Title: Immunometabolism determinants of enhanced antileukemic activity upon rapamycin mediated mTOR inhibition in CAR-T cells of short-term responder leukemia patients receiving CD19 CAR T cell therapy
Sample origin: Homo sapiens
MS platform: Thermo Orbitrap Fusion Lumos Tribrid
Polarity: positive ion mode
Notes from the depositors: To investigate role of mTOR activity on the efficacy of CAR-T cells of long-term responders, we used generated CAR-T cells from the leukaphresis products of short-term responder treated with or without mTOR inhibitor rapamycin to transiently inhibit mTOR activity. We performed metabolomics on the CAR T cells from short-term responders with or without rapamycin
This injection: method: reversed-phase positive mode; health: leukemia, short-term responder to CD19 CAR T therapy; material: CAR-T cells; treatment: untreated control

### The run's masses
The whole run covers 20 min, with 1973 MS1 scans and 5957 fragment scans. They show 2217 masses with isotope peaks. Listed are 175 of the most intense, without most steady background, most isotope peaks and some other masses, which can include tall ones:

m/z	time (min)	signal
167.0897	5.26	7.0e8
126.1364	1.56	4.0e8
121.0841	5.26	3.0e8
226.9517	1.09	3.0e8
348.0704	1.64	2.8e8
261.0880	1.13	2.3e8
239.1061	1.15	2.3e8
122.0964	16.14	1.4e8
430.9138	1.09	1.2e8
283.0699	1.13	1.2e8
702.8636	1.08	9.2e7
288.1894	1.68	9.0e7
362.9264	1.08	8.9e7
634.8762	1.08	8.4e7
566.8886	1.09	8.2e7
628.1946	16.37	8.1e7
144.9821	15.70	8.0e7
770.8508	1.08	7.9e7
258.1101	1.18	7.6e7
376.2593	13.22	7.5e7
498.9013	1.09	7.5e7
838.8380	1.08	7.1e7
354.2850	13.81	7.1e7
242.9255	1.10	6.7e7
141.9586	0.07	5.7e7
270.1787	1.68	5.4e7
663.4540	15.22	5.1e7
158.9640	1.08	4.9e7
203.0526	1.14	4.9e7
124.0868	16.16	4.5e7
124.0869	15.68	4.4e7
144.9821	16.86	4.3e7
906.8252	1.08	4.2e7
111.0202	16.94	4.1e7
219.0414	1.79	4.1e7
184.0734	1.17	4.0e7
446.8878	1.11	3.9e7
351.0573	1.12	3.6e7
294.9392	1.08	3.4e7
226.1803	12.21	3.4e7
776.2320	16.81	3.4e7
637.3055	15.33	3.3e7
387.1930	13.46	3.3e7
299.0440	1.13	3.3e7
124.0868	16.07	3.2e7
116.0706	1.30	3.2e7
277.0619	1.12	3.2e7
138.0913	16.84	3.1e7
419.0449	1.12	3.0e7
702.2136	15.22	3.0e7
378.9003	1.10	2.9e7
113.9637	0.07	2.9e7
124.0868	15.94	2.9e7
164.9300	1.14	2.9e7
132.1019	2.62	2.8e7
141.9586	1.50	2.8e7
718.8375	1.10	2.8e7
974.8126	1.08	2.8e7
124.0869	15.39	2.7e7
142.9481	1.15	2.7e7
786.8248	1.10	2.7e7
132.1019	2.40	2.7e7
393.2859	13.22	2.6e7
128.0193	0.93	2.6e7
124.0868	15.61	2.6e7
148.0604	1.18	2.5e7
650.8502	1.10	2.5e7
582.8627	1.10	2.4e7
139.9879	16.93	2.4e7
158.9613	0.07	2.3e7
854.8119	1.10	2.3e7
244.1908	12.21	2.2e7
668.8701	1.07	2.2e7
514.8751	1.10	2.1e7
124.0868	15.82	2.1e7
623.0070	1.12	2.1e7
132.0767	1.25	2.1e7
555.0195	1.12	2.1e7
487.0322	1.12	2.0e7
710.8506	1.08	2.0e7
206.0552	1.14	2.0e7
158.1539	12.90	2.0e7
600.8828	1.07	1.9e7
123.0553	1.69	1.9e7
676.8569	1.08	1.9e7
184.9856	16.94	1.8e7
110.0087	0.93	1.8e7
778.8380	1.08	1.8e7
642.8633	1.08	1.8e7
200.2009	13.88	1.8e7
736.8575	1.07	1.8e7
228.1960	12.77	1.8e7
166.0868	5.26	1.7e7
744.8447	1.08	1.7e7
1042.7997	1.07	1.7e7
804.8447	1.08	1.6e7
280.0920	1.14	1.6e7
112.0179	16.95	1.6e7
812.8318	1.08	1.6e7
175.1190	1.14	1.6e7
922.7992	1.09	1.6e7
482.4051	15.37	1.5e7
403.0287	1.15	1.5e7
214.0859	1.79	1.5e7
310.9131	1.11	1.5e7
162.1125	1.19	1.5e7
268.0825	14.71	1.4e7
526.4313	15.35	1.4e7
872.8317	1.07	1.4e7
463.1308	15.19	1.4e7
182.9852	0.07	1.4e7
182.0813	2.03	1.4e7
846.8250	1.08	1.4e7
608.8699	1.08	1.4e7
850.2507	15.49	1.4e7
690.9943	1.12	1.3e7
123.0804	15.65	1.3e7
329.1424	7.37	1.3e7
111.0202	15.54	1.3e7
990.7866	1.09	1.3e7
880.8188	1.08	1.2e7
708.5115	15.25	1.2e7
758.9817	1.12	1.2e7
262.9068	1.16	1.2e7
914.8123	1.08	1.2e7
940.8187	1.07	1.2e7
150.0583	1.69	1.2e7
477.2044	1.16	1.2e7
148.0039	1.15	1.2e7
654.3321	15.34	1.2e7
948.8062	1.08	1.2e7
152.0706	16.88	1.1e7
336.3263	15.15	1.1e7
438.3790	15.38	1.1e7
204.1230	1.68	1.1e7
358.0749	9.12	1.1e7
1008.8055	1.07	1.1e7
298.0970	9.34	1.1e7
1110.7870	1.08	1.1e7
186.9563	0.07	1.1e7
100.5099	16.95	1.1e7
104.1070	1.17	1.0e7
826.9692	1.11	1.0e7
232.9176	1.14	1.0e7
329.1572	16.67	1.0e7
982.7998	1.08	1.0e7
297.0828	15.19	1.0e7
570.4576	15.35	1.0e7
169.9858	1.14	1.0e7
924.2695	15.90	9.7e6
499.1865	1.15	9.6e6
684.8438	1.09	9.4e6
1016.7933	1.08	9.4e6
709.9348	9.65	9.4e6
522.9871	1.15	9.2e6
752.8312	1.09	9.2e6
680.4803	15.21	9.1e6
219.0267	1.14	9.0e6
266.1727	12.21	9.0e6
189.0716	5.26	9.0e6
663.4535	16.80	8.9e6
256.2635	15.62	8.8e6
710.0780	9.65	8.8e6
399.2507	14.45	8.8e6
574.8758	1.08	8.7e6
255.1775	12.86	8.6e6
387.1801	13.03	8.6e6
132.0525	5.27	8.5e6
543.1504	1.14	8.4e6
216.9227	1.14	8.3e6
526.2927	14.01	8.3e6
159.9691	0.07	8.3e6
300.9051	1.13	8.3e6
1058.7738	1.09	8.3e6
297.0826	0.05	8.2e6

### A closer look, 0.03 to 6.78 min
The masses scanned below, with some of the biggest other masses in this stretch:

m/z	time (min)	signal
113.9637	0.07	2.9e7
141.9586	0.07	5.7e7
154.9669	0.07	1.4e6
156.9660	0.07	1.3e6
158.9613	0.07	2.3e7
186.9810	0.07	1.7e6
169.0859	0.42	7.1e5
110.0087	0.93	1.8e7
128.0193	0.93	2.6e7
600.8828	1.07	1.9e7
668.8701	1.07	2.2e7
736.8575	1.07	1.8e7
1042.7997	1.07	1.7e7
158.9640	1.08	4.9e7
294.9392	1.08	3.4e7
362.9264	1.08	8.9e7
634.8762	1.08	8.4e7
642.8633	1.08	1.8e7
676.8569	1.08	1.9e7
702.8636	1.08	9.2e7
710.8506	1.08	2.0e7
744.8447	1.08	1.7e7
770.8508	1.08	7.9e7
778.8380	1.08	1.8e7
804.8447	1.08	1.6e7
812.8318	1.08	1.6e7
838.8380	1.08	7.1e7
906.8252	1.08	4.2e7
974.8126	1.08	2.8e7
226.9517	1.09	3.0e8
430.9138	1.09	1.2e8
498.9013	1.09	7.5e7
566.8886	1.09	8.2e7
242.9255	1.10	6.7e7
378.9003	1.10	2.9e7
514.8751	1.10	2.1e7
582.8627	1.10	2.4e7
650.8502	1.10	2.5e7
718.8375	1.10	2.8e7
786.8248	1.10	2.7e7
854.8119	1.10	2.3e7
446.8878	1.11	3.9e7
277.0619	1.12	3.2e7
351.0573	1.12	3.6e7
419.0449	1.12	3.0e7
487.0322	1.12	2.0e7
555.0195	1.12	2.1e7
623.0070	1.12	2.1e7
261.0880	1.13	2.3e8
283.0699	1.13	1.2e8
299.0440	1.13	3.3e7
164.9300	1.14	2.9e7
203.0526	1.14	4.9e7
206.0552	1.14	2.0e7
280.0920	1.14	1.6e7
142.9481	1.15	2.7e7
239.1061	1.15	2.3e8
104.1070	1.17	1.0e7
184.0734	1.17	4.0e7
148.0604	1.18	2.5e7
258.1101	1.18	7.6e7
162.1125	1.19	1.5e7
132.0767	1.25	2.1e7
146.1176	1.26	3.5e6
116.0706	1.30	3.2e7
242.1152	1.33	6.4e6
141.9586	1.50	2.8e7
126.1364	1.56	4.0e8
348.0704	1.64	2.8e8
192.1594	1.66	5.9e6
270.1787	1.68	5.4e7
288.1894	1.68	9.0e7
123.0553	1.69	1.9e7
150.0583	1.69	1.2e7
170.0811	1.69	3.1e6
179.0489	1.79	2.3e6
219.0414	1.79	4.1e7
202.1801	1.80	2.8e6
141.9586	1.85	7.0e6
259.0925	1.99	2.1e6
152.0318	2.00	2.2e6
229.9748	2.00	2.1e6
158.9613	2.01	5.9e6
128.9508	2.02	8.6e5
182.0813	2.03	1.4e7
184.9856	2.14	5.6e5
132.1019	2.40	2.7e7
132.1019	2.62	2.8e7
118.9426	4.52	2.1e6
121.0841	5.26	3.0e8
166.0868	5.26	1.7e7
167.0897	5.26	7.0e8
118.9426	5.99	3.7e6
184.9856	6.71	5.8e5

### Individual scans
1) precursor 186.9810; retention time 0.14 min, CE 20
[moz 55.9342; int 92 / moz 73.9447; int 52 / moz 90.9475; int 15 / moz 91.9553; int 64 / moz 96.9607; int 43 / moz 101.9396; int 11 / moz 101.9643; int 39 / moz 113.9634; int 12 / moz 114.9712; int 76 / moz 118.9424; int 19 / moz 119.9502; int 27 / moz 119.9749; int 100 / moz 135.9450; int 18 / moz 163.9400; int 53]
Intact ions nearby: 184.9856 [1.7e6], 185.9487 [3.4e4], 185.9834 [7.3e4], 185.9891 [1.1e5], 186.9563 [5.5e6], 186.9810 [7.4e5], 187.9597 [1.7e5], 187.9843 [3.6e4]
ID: Reads as inorganic or metal-containing ion. Confidence 0.80. The spectrum may be mixed.

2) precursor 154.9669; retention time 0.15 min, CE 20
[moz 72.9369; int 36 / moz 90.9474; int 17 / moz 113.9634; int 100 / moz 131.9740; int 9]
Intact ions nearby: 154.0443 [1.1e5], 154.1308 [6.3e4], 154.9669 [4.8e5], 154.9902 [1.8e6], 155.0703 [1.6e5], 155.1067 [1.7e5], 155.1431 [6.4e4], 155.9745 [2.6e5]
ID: Reads as inorganic or metal-containing ion. Confidence 0.80. The spectrum may be mixed.

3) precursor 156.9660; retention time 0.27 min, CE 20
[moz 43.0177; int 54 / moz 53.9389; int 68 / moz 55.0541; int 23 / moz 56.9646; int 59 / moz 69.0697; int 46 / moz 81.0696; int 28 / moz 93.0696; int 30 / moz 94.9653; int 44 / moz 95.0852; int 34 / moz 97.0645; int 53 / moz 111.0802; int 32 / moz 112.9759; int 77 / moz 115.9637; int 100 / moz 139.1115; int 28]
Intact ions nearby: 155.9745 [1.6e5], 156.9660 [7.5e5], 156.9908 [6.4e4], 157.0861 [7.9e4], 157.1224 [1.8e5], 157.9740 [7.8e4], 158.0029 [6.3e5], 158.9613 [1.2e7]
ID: Precursor loses CO2 to 112.9759.

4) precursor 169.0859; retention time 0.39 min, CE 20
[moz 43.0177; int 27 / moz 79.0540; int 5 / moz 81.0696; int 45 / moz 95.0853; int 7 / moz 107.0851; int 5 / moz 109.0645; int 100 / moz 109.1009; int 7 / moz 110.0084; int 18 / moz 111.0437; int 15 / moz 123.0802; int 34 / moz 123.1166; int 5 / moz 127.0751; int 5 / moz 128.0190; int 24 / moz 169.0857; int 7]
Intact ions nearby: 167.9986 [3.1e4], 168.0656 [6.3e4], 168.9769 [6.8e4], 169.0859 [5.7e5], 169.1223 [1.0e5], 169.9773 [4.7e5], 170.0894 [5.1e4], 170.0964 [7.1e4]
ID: C9H13O3+; most likely C9H12O3 as [M+H]+. No structure assigned. Confidence 0.82.
Annotated peaks: m/z 169.0857 C9H13O3+ precursor | m/z 127.0751 C7H11O2+ (loss of C2H2O) | m/z 123.0802 C8H11O+ (loss of CH2O2) | m/z 111.0437 C6H7O2+ (loss of C3H6O) | m/z 109.0645 C7H9O+ (loss of C2H4O2) | m/z 107.0851 C8H11+ (loss of CH2O3) | m/z 95.0853 C7H11+ (loss of C2H2O3) | m/z 81.0696 C6H9+ (loss of C3H4O3) | m/z 79.0540 C6H7+ (loss of C3H6O3) | m/z 43.0177 C2H3O+ (loss of C7H10O2)
Structure candidates for C9H12O3 [M+H]+, most likely first: 3-methyl-2-(3-oxobutyl)-2H-furan-5-one, CC(=O)CCC1OC(=O)C=C1C, p=0.27 | 3,5-dimethyl-5-(2-oxopropyl)furan-2-one, CC(=O)CC1(C)C=C(C)C(=O)O1, p=0.14 | CC(=O)CCC1=C(C)COC1=O (in silico), p=0.05 | none of these, p=0.54

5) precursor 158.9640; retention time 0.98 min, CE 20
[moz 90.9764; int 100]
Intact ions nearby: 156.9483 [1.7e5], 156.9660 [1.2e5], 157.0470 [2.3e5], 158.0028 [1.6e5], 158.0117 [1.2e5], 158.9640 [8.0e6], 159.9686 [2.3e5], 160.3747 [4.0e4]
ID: Reads as salt cluster ion. Confidence 0.65.

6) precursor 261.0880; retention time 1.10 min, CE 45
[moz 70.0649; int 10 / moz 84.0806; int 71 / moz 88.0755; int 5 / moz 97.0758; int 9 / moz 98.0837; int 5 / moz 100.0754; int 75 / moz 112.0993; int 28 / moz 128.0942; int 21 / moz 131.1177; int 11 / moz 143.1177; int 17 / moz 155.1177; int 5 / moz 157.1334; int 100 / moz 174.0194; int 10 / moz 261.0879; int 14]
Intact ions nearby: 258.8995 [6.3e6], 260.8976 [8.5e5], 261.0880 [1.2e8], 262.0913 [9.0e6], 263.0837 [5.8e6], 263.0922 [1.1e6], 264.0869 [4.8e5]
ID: C8H18N2O4S, seen as [M+Na]+; assigned to 4-(2-Hydroxyethyl)-1-piperazineethanesulfonic acid, O=S(=O)(O)CCN1CCN(CCO)CC1. Confidence 0.96. Likely class: Diazinanes.
Annotated peaks: m/z 261.0879 C8H18N2NaO4S+ precursor | m/z 174.0194 C4H9NNaO3S+ (loss of C4H9NO) | m/z 157.1334 C8H17N2O+ from *CCN1CCN(CCO)CC1 | m/z 155.1177 C8H15N2O+ | m/z 143.1177 C7H15N2O+ from *CN1CCN(CCO)CC1 | m/z 131.1177 C6H15N2O+ from *N1CCN(CCO)CC1 | m/z 100.0754 C5H10NO+ (loss of C3H8NNaO3S) | m/z 97.0758 C5H9N2+ | m/z 88.0755 C4H10NO+ (loss of C4H8NNaO3S) | m/z 84.0806 C5H10N+ (loss of C3H8NNaO4S) | m/z 70.0649 C4H8N+ (loss of C4H10NNaO4S)
Structure candidates for C8H18N2O4S [M+Na]+, most likely first: 4-(2-Hydroxyethyl)-1-piperazineethanesulfonic acid, O=S(=O)(O)CCN1CCN(CCO)CC1, p=0.96 | none of these, p=0.04

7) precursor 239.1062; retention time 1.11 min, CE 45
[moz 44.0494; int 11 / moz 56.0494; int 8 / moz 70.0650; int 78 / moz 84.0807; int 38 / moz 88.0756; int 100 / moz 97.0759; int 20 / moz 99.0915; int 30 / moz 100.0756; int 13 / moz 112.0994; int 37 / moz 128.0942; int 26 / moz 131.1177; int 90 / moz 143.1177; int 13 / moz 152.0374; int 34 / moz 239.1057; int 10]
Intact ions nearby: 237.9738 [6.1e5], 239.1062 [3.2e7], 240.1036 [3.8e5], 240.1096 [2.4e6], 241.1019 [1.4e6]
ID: Appears at about the same time as scan 6, and together they fit one molecule, C8H18N2O4S, as [M+Na]+ there and [M+H]+ here. 4-(2-Hydroxyethyl)-1-piperazineethanesulfonic acid, C8H18N2O4S, [M+H]+, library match (level 2). SMILES O=S(=O)([O-])CCN1CC[NH+](CCO)CC1. Belongs to Organoheterocyclic compounds > Diazinanes.
Annotated peaks: m/z 239.1057 C8H19N2O4S+ precursor | m/z 152.0374 C4H10NO3S+ (loss of C4H9NO) | m/z 143.1177 C7H15N2O+ (loss of CH4O3S) | m/z 131.1177 C6H15N2O+ (loss of C2H4O3S) | m/z 100.0756 C5H10NO+ (loss of C3H9NO3S) | m/z 99.0915 C5H11N2+ (loss of C3H8O4S) | m/z 97.0759 C5H9N2+ | m/z 88.0756 C4H10NO+ (loss of C4H9NO3S) | m/z 84.0807 C5H10N+ (loss of C3H9NO4S) | m/z 70.0650 C4H8N+ (loss of C4H11NO4S) | m/z 44.0494 C2H6N+ (loss of C6H13NO4S)

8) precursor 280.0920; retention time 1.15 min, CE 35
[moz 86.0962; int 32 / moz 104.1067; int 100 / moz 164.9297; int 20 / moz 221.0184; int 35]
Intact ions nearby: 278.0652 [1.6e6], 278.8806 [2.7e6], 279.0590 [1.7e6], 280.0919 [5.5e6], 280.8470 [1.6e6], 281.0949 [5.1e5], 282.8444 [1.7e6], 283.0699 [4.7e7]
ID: C8H20NO6P, seen as [M+Na]+; assigned to Glycero-3-phosphocholine, C[N+](C)(C)CCOP(=O)([O-])OCC(O)CO. Confidence 0.96.
Annotated peaks: m/z 221.0184 C5H11NaO6P+ from *CCOP(=O)([O-])OCC(O)CO | m/z 104.1067 C5H14NO+ choline | m/z 86.0962 C5H12N+ (loss of C3H8NaO6P)
Structure candidates for C8H20NO6P [M+Na]+, most likely first: Glycero-3-phosphocholine, C[N+](C)(C)CCOP(=O)([O-])OCC(O)CO, p=0.96 | none of these, p=0.04

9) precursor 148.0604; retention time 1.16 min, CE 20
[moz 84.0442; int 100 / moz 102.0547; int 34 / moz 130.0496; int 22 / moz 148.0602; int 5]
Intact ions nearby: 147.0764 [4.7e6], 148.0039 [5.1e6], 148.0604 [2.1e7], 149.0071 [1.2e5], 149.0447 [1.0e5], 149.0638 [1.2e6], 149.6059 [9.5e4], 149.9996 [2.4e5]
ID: [M+H]+ of glutamic acid (C5H9NO4); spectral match. NC(CCC(=O)O)C(=O)O. Class: Organic acids and derivatives > Carboxylic acids and derivatives.
Annotated peaks: m/z 148.0602 C5H10NO4+ precursor | m/z 130.0496 C5H8NO3+ (loss of H2O) | m/z 102.0547 C4H8NO2+ (loss of CH2O2) | m/z 84.0442 C4H6NO+ (loss of CH2O2 + H2O)

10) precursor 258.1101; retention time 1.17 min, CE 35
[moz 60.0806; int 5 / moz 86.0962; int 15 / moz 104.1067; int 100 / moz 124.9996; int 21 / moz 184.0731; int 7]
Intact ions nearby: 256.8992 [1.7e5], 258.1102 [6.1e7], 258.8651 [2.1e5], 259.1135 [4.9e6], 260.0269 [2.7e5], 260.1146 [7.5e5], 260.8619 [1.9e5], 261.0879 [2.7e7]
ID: Glycero-3-phosphocholine, C8H21NO6P, [M]+, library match (level 2). SMILES C[N+](C)(C)CCOP(=O)(O)OCC(O)CO Stereochemistry is not determined. (Lipids and lipid-like molecules > Glycerophospholipids).
Annotated peaks: m/z 184.0731 C5H15NO4P+ (loss of C3H6O2) | m/z 124.9996 C2H6O4P+ (loss of C6H15NO2) | m/z 104.1067 C5H14NO+ (loss of C3H7O5P) | m/z 86.0962 C5H12N+ (loss of C3H9O6P) | m/z 60.0806 C3H10N+ (loss of C5H11O6P)

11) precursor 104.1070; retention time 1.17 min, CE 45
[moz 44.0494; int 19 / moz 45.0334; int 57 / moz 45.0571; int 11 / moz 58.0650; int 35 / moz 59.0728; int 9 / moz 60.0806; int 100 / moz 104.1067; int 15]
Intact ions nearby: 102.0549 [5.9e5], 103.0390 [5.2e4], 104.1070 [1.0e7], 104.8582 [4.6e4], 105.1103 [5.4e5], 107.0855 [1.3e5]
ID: Comes out with scan 10, whose fragments include this mass, so it may be a piece formed before the scan. Without that clue: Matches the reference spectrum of Choline. Formula C5H14NO, ion [M]+, structure C[N+](C)(C)CCO.
Annotated peaks: m/z 104.1067 C5H14NO+ precursor | m/z 60.0806 C3H10N+ protonated trimethylamine | m/z 58.0650 C3H8N+ dimethyliminium | m/z 45.0334 C2H5O+ (loss of C3H9N) | m/z 44.0494 C2H6N+ (loss of C3H8O)

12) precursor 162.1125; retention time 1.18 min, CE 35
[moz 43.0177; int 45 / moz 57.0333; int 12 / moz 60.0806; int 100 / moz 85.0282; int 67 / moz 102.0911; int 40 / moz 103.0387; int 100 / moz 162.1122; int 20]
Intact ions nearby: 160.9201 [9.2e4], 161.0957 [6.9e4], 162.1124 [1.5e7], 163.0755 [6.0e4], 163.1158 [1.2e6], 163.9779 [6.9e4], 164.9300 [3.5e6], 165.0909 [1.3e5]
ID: The ion is C7H16NO3+. Confidence 1.00. Likely class: Organonitrogen compounds.
Annotated peaks: m/z 162.1122 C7H16NO3+ precursor | m/z 103.0387 C4H7O3+ (loss of C3H9N) | m/z 102.0911 C5H12NO+ (loss of C2H4O2) | m/z 85.0282 C4H5O2+ | m/z 60.0806 C3H10N+ (loss of C4H6O3) | m/z 57.0333 C3H5O+ (loss of C4H11NO2) | m/z 43.0177 C2H3O+ (loss of C5H13NO2)

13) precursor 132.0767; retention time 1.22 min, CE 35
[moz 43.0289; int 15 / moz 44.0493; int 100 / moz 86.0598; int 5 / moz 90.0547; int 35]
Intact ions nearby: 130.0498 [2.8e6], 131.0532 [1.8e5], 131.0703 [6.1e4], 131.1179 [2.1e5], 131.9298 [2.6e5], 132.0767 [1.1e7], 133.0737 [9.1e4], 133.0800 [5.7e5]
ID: Creatine, C4H9N3O2, [M+H]+, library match (level 2). SMILES C(=O)(O)CN(C)C(=N)N. (Organic acids and derivatives / Carboxylic acids and derivatives).
Annotated peaks: m/z 90.0547 C3H8NO2+ (loss of CH2N2) | m/z 44.0493 C2H6N+ (loss of C2H4N2O2)

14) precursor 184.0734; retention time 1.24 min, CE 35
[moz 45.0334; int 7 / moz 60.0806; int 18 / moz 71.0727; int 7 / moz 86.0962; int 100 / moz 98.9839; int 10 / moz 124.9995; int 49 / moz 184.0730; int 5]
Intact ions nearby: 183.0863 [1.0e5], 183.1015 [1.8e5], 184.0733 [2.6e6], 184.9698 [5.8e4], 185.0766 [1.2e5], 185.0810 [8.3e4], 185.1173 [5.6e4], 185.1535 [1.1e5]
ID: The ion is C5H15NO4P+. Possibly formed in the source. Confidence 1.00.
Annotated peaks: m/z 184.0730 C5H15NO4P+ precursor | m/z 124.9995 C2H6O4P+ (loss of C3H9N) | m/z 98.9839 H4O4P+ (loss of C5H11N) | m/z 86.0962 C5H12N+ (loss of H3PO4) | m/z 60.0806 C3H10N+ (loss of C2H5O4P) | m/z 45.0334 C2H5O+ (loss of C3H10NO3P)

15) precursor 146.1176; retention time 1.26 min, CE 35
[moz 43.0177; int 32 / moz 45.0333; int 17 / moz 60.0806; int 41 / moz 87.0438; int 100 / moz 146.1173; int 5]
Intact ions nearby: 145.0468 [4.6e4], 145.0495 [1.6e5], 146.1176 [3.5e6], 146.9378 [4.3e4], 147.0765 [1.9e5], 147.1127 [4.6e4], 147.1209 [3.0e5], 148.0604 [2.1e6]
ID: The ion is C7H16NO2+. Confidence 1.00.
Annotated peaks: m/z 146.1173 C7H16NO2+ precursor | m/z 87.0438 C4H7O2+ (loss of C3H9N) | m/z 60.0806 C3H10N+ (loss of C4H6O2) | m/z 45.0333 C2H5O+ (loss of C5H11NO) | m/z 43.0177 C2H3O+ (loss of C5H13NO)

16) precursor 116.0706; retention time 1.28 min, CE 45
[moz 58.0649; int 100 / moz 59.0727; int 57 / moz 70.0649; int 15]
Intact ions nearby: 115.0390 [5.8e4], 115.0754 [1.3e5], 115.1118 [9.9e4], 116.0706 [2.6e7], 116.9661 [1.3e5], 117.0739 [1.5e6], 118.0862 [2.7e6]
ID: The ion is C5H10NO2+. Confidence 1.00.
Annotated peaks: m/z 70.0649 C4H8N+ (loss of CH2O2) | m/z 58.0649 C3H8N+ (loss of C2H2O2)

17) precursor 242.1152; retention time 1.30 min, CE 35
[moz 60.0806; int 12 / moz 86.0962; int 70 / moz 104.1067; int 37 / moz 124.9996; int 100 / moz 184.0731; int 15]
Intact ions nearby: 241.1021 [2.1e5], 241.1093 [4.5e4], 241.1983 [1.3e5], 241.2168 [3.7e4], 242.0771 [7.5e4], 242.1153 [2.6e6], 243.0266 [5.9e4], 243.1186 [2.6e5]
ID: The ion is C8H21NO5P+. Confidence 0.95.
Annotated peaks: m/z 184.0731 C5H15NO4P+ (loss of C3H6O) | m/z 124.9996 C2H6O4P+ (loss of C6H15NO) | m/z 104.1067 C5H14NO+ (loss of C3H7O4P) | m/z 86.0962 C5H12N+ (loss of C3H9O5P) | m/z 60.0806 C3H10N+ (loss of C5H11O5P)
Structure candidates, most likely first: C[N+](C)(C)CCOP(=O)(O)OCCCO as [M+H]+, p=0.17 | CC(O)COP(=O)([O-])OCC[N+](C)(C)C as [M+H]+ (in silico), p=0.10 | CC(CO)OP(=O)([O-])OCC[N+](C)(C)C as [M+H]+ (in silico), p=0.05 | none of these, p=0.68

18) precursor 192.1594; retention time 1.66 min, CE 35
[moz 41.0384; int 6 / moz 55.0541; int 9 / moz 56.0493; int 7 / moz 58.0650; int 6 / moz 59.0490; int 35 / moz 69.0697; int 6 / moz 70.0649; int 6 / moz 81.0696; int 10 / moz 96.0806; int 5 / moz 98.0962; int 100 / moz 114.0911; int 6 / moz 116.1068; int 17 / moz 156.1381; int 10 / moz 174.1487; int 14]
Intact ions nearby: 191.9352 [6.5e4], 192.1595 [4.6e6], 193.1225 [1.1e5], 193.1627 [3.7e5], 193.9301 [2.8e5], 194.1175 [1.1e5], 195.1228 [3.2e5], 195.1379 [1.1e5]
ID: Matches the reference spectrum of Triisopropanolamine. Formula C9H21NO3, ion [M+H]+, structure CC(O)CN(CC(C)O)CC(C)O.
Annotated peaks: m/z 174.1487 C9H20NO2+ (loss of H2O) | m/z 156.1381 C9H18NO+ (loss of 2 H2O) | m/z 116.1068 C6H14NO+ (loss of C3H8O2) | m/z 114.0911 C6H12NO+ | m/z 98.0962 C6H12N+ | m/z 96.0806 C6H10N+ | m/z 81.0696 C6H9+ | m/z 70.0649 C4H8N+ | m/z 69.0697 C5H9+ | m/z 59.0490 C3H7O+ (loss of C6H15NO2) | m/z 58.0650 C3H8N+ (loss of C6H14O3) | m/z 56.0493 C3H6N+ | m/z 55.0541 C4H7+ | m/z 41.0384 C3H5+

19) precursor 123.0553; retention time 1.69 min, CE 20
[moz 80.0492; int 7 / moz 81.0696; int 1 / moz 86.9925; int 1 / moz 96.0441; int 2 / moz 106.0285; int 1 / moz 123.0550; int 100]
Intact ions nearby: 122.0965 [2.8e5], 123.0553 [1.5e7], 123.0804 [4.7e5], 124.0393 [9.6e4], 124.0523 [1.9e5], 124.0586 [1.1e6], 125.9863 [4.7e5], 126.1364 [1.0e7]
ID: C6H6N2O, seen as [M+H]+; assigned to Nicotinamide, NC(=O)c1cccnc1. Confidence 0.91. Likely class: Pyridines and derivatives.
Annotated peaks: m/z 123.0550 C6H7N2O+ precursor | m/z 106.0285 C6H4NO+ (loss of NH3) | m/z 96.0441 C5H6NO+ (loss of HCN) | m/z 80.0492 C5H6N+ (loss of HNCO)
Structure candidates for C6H6N2O [M+H]+, most likely first: Nicotinamide, NC(=O)c1cccnc1, p=0.91 | none of these, p=0.09

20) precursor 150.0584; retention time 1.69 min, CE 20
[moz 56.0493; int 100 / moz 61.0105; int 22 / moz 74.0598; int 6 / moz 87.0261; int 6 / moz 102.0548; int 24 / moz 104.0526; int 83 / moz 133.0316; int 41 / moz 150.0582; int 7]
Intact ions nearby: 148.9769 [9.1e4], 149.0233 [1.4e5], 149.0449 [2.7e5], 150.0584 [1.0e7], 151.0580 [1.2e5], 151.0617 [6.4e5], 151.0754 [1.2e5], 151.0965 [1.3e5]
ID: Level 2: Methionine | C5H11NO2S | [M+H]+ | CSCCC(N)C(=O)O A positional isomer or stereoisomer could give the same spectrum.
Annotated peaks: m/z 150.0582 C5H12NO2S+ precursor | m/z 133.0316 C5H9O2S+ (loss of NH3) | m/z 104.0526 C4H10NS+ (loss of CH2O2) | m/z 102.0548 C4H8NO2+ (loss of CH4S) | m/z 87.0261 C4H7S+ (loss of CH5NO2) | m/z 74.0598 C3H8NO+ (loss of C2H4OS) | m/z 61.0105 C2H5S+ (loss of C3H7NO2) | m/z 56.0493 C3H6N+ (loss of C2H6O2S)

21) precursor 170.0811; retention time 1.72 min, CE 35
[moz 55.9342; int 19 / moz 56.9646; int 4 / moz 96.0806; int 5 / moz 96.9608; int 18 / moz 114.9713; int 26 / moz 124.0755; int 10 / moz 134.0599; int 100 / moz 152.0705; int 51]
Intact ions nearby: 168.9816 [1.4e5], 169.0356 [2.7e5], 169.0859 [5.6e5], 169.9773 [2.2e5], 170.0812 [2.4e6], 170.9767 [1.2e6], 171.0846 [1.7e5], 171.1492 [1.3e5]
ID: Formula C8H11NO3, ion [M+H]+. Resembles pyridoxine (Cc1ncc(CO)c(CO)c1O) but not peak for peak; possibly an isomer. Belongs to Pyridines and derivatives.
Annotated peaks: m/z 152.0705 C8H10NO2+ (loss of H2O) | m/z 134.0599 C8H8NO+ (loss of 2 H2O) | m/z 124.0755 C7H10NO+ (loss of CH2O2) | m/z 96.0806 C6H10N+ (loss of C2H2O3)

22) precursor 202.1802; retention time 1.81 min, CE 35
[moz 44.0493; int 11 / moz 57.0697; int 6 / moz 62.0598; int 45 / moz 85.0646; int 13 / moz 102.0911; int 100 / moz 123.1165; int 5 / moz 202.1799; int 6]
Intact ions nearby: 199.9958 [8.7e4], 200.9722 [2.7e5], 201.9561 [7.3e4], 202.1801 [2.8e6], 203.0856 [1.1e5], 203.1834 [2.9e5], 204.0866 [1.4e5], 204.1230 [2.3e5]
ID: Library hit: 4-Hydroxy-1-(2-hydroxyethyl)-2,2,6,6-tetramethylpiperidine; C11H23NO2; [M+H]+; CC1(C)CC(O)CC(C)(C)N1CCO. No standard was run, so an isomer is possible.
Annotated peaks: m/z 202.1799 C11H24NO2+ precursor | m/z 123.1165 C9H15+ | m/z 102.0911 C5H12NO+ (loss of C6H12O) | m/z 85.0646 C5H9O+ (loss of C6H15NO) | m/z 62.0598 C2H8NO+ (loss of C9H16O) | m/z 57.0697 C4H9+ (loss of C7H15NO2) | m/z 44.0493 C2H6N+ (loss of C9H18O2)

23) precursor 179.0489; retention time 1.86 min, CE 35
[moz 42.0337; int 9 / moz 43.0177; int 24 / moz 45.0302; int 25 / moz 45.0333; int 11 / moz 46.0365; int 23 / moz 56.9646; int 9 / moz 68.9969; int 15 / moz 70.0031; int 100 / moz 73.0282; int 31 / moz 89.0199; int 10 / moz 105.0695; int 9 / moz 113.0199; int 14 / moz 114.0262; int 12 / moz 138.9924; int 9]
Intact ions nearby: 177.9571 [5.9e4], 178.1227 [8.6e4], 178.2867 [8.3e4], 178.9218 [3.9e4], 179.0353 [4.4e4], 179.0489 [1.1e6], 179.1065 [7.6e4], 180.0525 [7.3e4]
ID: Low-mass fragments fit 105.0695 C8H9+, 73.0282 C3H5O2+, 45.0333 C2H5O+, 43.0177 C2H3O+, 42.0337 C2H4N+.

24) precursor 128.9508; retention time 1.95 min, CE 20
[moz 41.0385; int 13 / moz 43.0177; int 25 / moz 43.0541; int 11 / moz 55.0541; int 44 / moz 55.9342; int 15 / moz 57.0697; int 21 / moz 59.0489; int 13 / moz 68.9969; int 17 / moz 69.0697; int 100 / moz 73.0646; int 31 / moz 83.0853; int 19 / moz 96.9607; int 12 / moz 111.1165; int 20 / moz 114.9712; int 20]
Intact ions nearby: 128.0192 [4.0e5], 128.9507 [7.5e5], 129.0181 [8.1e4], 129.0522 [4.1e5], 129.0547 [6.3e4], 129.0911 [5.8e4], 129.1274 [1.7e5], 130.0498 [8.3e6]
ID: Tentative composition C2H3Cl2O2+. The call may need more than this one scan. Much of the strong signal is not assigned to this ion. The spectrum may be mixed.

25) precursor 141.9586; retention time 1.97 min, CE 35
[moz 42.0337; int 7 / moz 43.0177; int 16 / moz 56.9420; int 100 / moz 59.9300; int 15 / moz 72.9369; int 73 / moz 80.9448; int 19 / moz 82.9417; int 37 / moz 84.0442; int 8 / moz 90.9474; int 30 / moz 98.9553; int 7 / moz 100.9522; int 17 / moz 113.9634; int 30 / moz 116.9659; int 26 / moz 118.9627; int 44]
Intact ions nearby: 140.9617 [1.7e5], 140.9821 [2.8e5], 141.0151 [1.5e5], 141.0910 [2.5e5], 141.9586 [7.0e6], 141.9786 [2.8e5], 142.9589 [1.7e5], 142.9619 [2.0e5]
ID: Reads as inorganic or metal-containing ion. Confidence 0.80.

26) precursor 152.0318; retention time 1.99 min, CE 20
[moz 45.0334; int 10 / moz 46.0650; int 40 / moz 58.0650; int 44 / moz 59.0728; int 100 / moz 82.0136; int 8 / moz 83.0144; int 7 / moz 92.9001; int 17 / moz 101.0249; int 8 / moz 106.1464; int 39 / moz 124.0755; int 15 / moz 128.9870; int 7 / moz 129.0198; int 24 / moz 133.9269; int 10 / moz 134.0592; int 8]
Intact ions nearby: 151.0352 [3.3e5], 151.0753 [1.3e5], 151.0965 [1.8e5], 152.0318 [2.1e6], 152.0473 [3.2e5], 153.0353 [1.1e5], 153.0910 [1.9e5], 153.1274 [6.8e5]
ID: The ion is C5H7NNaO3+. Another ion of the same compound would help confirm this.

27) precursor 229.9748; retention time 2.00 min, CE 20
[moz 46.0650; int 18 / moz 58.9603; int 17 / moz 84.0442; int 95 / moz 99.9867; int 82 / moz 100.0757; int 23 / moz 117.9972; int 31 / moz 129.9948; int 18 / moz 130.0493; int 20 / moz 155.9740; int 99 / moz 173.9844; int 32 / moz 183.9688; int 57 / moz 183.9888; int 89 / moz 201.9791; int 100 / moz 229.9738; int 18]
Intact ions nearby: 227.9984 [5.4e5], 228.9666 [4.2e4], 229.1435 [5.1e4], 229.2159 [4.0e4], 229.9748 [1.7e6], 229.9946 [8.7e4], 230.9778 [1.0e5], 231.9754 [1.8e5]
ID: Precursor loses CO to 201.9791, CH2O2 to 183.9688, C2H2O3 to 155.9740.

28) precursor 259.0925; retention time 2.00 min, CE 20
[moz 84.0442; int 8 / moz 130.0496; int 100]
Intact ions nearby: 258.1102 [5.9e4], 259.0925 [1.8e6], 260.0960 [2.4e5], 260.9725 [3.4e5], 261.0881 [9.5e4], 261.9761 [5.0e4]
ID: The ion is C10H15N2O6+. Confidence 0.99. Likely class: Carboxylic acids and derivatives.
Annotated peaks: m/z 130.0496 C5H8NO3+ (loss of C5H7NO3) | m/z 84.0442 C4H6NO+ (loss of C6H9NO5)

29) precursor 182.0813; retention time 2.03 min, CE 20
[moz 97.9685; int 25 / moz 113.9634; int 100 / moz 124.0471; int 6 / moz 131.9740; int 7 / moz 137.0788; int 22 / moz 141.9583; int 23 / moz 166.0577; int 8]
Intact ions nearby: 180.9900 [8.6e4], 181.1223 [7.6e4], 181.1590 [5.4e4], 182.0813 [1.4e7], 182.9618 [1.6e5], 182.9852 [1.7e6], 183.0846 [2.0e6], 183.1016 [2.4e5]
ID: Tentative composition C9H12NO3+. Much of the strong signal is not assigned to this ion.

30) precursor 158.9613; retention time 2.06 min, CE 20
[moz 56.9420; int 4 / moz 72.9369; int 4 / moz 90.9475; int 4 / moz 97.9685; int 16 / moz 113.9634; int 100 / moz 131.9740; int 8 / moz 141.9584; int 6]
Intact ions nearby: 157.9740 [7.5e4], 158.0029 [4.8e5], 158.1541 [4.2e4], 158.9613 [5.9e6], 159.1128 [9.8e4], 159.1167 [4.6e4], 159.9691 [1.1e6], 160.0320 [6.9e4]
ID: Reads as salt cluster ion. Confidence 0.80.

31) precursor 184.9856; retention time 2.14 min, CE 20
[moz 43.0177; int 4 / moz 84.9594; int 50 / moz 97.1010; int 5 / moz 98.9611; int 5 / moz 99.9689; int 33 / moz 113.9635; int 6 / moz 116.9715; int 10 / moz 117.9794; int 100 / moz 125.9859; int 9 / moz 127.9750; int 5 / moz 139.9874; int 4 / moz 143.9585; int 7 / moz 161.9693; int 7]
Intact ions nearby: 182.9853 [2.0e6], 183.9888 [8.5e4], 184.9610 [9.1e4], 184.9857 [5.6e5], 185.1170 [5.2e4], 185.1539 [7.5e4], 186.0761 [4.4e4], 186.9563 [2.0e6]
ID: Reads as inorganic or metal-containing ion. Confidence 0.80.

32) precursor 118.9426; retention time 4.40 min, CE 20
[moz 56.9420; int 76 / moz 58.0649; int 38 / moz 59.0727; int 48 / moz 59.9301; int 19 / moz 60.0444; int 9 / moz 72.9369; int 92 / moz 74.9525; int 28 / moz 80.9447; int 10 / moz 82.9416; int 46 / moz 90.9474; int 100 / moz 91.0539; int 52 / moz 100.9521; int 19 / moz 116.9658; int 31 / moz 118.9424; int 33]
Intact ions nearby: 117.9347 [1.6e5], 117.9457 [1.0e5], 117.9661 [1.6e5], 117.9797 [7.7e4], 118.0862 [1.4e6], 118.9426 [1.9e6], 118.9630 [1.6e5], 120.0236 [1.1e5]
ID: Reads as iron adduct ion (FeCH3O3+). Confidence 0.97.

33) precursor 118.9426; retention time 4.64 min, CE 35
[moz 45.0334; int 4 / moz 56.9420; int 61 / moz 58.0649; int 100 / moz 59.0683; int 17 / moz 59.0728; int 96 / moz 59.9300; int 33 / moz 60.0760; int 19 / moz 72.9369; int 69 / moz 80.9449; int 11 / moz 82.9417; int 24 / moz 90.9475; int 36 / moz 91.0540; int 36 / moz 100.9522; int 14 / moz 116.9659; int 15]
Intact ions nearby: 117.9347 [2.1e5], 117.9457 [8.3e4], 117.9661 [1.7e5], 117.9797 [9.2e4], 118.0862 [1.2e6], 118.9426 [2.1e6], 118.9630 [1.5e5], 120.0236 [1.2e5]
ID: Precursor loses CO to 90.9475, CH2O2 to 72.9369.

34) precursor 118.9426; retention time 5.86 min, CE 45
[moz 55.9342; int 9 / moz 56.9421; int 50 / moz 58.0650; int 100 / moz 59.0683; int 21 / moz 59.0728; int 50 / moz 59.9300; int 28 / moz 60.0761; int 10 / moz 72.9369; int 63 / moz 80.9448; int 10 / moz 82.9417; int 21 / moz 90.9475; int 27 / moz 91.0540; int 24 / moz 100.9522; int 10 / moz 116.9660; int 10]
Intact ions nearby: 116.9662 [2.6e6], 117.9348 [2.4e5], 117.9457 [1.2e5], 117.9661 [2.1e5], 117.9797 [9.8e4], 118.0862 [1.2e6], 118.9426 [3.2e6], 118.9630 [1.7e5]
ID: Precursor loses CO to 90.9475, CH2O2 to 72.9369.

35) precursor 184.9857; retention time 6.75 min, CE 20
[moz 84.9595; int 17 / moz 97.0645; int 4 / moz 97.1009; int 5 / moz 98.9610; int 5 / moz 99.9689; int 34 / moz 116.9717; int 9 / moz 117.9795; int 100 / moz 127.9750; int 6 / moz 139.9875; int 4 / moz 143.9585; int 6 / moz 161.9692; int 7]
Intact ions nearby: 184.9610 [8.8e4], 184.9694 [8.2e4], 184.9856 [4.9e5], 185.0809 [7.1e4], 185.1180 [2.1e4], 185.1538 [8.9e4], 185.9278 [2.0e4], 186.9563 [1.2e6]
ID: Reads as inorganic or metal-containing ion. A better scan would help confirm this. Confidence 0.78.

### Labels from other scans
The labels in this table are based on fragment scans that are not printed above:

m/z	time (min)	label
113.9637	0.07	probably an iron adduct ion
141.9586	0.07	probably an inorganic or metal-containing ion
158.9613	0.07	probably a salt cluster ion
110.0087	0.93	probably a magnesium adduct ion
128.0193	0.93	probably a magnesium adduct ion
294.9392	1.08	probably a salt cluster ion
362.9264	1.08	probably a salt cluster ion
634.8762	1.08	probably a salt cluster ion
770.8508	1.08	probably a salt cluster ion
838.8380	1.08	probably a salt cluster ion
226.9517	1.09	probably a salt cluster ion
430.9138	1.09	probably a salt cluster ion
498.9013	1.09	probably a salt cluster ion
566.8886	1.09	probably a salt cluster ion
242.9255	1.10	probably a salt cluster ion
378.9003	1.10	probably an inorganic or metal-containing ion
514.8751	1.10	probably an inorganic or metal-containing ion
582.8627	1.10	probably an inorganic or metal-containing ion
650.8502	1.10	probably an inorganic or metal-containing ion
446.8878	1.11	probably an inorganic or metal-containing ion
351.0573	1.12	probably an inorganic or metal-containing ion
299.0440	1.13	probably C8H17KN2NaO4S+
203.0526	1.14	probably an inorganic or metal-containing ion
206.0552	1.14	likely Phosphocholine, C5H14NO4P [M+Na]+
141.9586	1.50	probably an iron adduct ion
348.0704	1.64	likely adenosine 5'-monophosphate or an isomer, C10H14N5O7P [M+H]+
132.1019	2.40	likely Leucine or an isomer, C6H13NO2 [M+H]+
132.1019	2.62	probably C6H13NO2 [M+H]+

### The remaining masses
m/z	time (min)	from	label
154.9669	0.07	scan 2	probably an inorganic or metal-containing ion
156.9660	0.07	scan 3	unknown
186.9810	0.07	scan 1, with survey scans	probably an isotope peak of 184.9856
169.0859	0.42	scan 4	probably C9H12O3 [M+H]+
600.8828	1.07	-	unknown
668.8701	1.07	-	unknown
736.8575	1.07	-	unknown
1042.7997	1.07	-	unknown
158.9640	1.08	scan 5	probably a salt cluster ion
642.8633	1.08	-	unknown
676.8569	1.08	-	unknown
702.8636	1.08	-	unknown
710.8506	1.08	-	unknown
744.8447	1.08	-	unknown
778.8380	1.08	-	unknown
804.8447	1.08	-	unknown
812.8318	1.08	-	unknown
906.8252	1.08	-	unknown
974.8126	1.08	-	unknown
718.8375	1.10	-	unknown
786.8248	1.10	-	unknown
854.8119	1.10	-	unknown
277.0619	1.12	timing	probably [M+K]+ of the molecule that gives 261.0880 (C8H18N2O4S), usually a lab contaminant
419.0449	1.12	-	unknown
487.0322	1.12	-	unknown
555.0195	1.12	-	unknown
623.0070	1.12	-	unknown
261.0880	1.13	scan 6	4-(2-Hydroxyethyl)-1-piperazineethanesulfonic acid, C8H18N2O4S [M+Na]+, usually a lab contaminant
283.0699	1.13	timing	probably [M+2Na-H]+ of the molecule that gives 261.0880 (C8H18N2O4S), usually a lab contaminant
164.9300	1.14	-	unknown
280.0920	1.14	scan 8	Glycero-3-phosphocholine, C8H20NO6P [M+Na]+
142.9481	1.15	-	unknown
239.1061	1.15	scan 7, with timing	probably [M+H]+ of the molecule that gives 261.0880 (C8H18N2O4S), usually a lab contaminant
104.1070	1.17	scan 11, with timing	putatively Choline, C5H14NO [M]+, though it may just be an in-source fragment of the molecule that gives 258.1101 (putatively Glycero-3-phosphocholine)
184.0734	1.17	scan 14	C5H15NO4P+
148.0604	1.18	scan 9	putatively glutamic acid, C5H9NO4 [M+H]+
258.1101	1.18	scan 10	putatively Glycero-3-phosphocholine, C8H21NO6P [M]+
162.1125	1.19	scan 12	C7H16NO3+
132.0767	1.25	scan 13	putatively Creatine, C4H9N3O2 [M+H]+
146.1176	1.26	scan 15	C7H16NO2+
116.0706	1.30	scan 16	C5H10NO2+
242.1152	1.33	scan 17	C8H21NO5P+
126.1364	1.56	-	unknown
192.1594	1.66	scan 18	putatively Triisopropanolamine, C9H21NO3 [M+H]+, usually a lab contaminant
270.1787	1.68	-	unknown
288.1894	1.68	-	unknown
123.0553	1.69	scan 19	Nicotinamide, C6H6N2O [M+H]+
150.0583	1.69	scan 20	putatively Methionine, C5H11NO2S [M+H]+
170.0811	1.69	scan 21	tentatively pyridoxine or an isomer, C8H11NO3 [M+H]+
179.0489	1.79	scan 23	unknown
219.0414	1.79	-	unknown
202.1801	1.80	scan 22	putatively 4-Hydroxy-1-(2-hydroxyethyl)-2,2,6,6-tetramethylpiperidine, C11H23NO2 [M+H]+, usually a lab contaminant
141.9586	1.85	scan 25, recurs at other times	probably an inorganic or metal-containing ion (perhaps background, or a peak's tail)
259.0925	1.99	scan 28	C10H15N2O6+
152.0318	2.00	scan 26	probably C5H7NNaO3+
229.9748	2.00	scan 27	unknown
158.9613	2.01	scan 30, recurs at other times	probably a salt cluster ion (perhaps background, or a peak's tail)
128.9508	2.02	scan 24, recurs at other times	tentatively C2H3Cl2O2+ (the spectrum may be mixed) (perhaps background, or a peak's tail)
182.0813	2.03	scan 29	tentatively C9H12NO3+ (the spectrum may be mixed)
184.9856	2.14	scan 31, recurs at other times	probably an inorganic or metal-containing ion (perhaps background, or a peak's tail)
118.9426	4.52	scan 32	probably an iron adduct ion
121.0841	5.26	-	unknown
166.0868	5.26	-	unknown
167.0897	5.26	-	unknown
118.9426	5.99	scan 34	unknown
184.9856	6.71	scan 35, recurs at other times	probably an inorganic or metal-containing ion (perhaps background, or a peak's tail)

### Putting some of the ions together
- At 1.13 min, 4 masses probably come from one molecule, 4-(2-Hydroxyethyl)-1-piperazineethanesulfonic acid (C8H18N2O4S), usually a lab contaminant: 261.0880 [M+Na]+, 239.1061 [M+H]+, 277.0619 [M+K]+ and 283.0699 [M+2Na-H]+.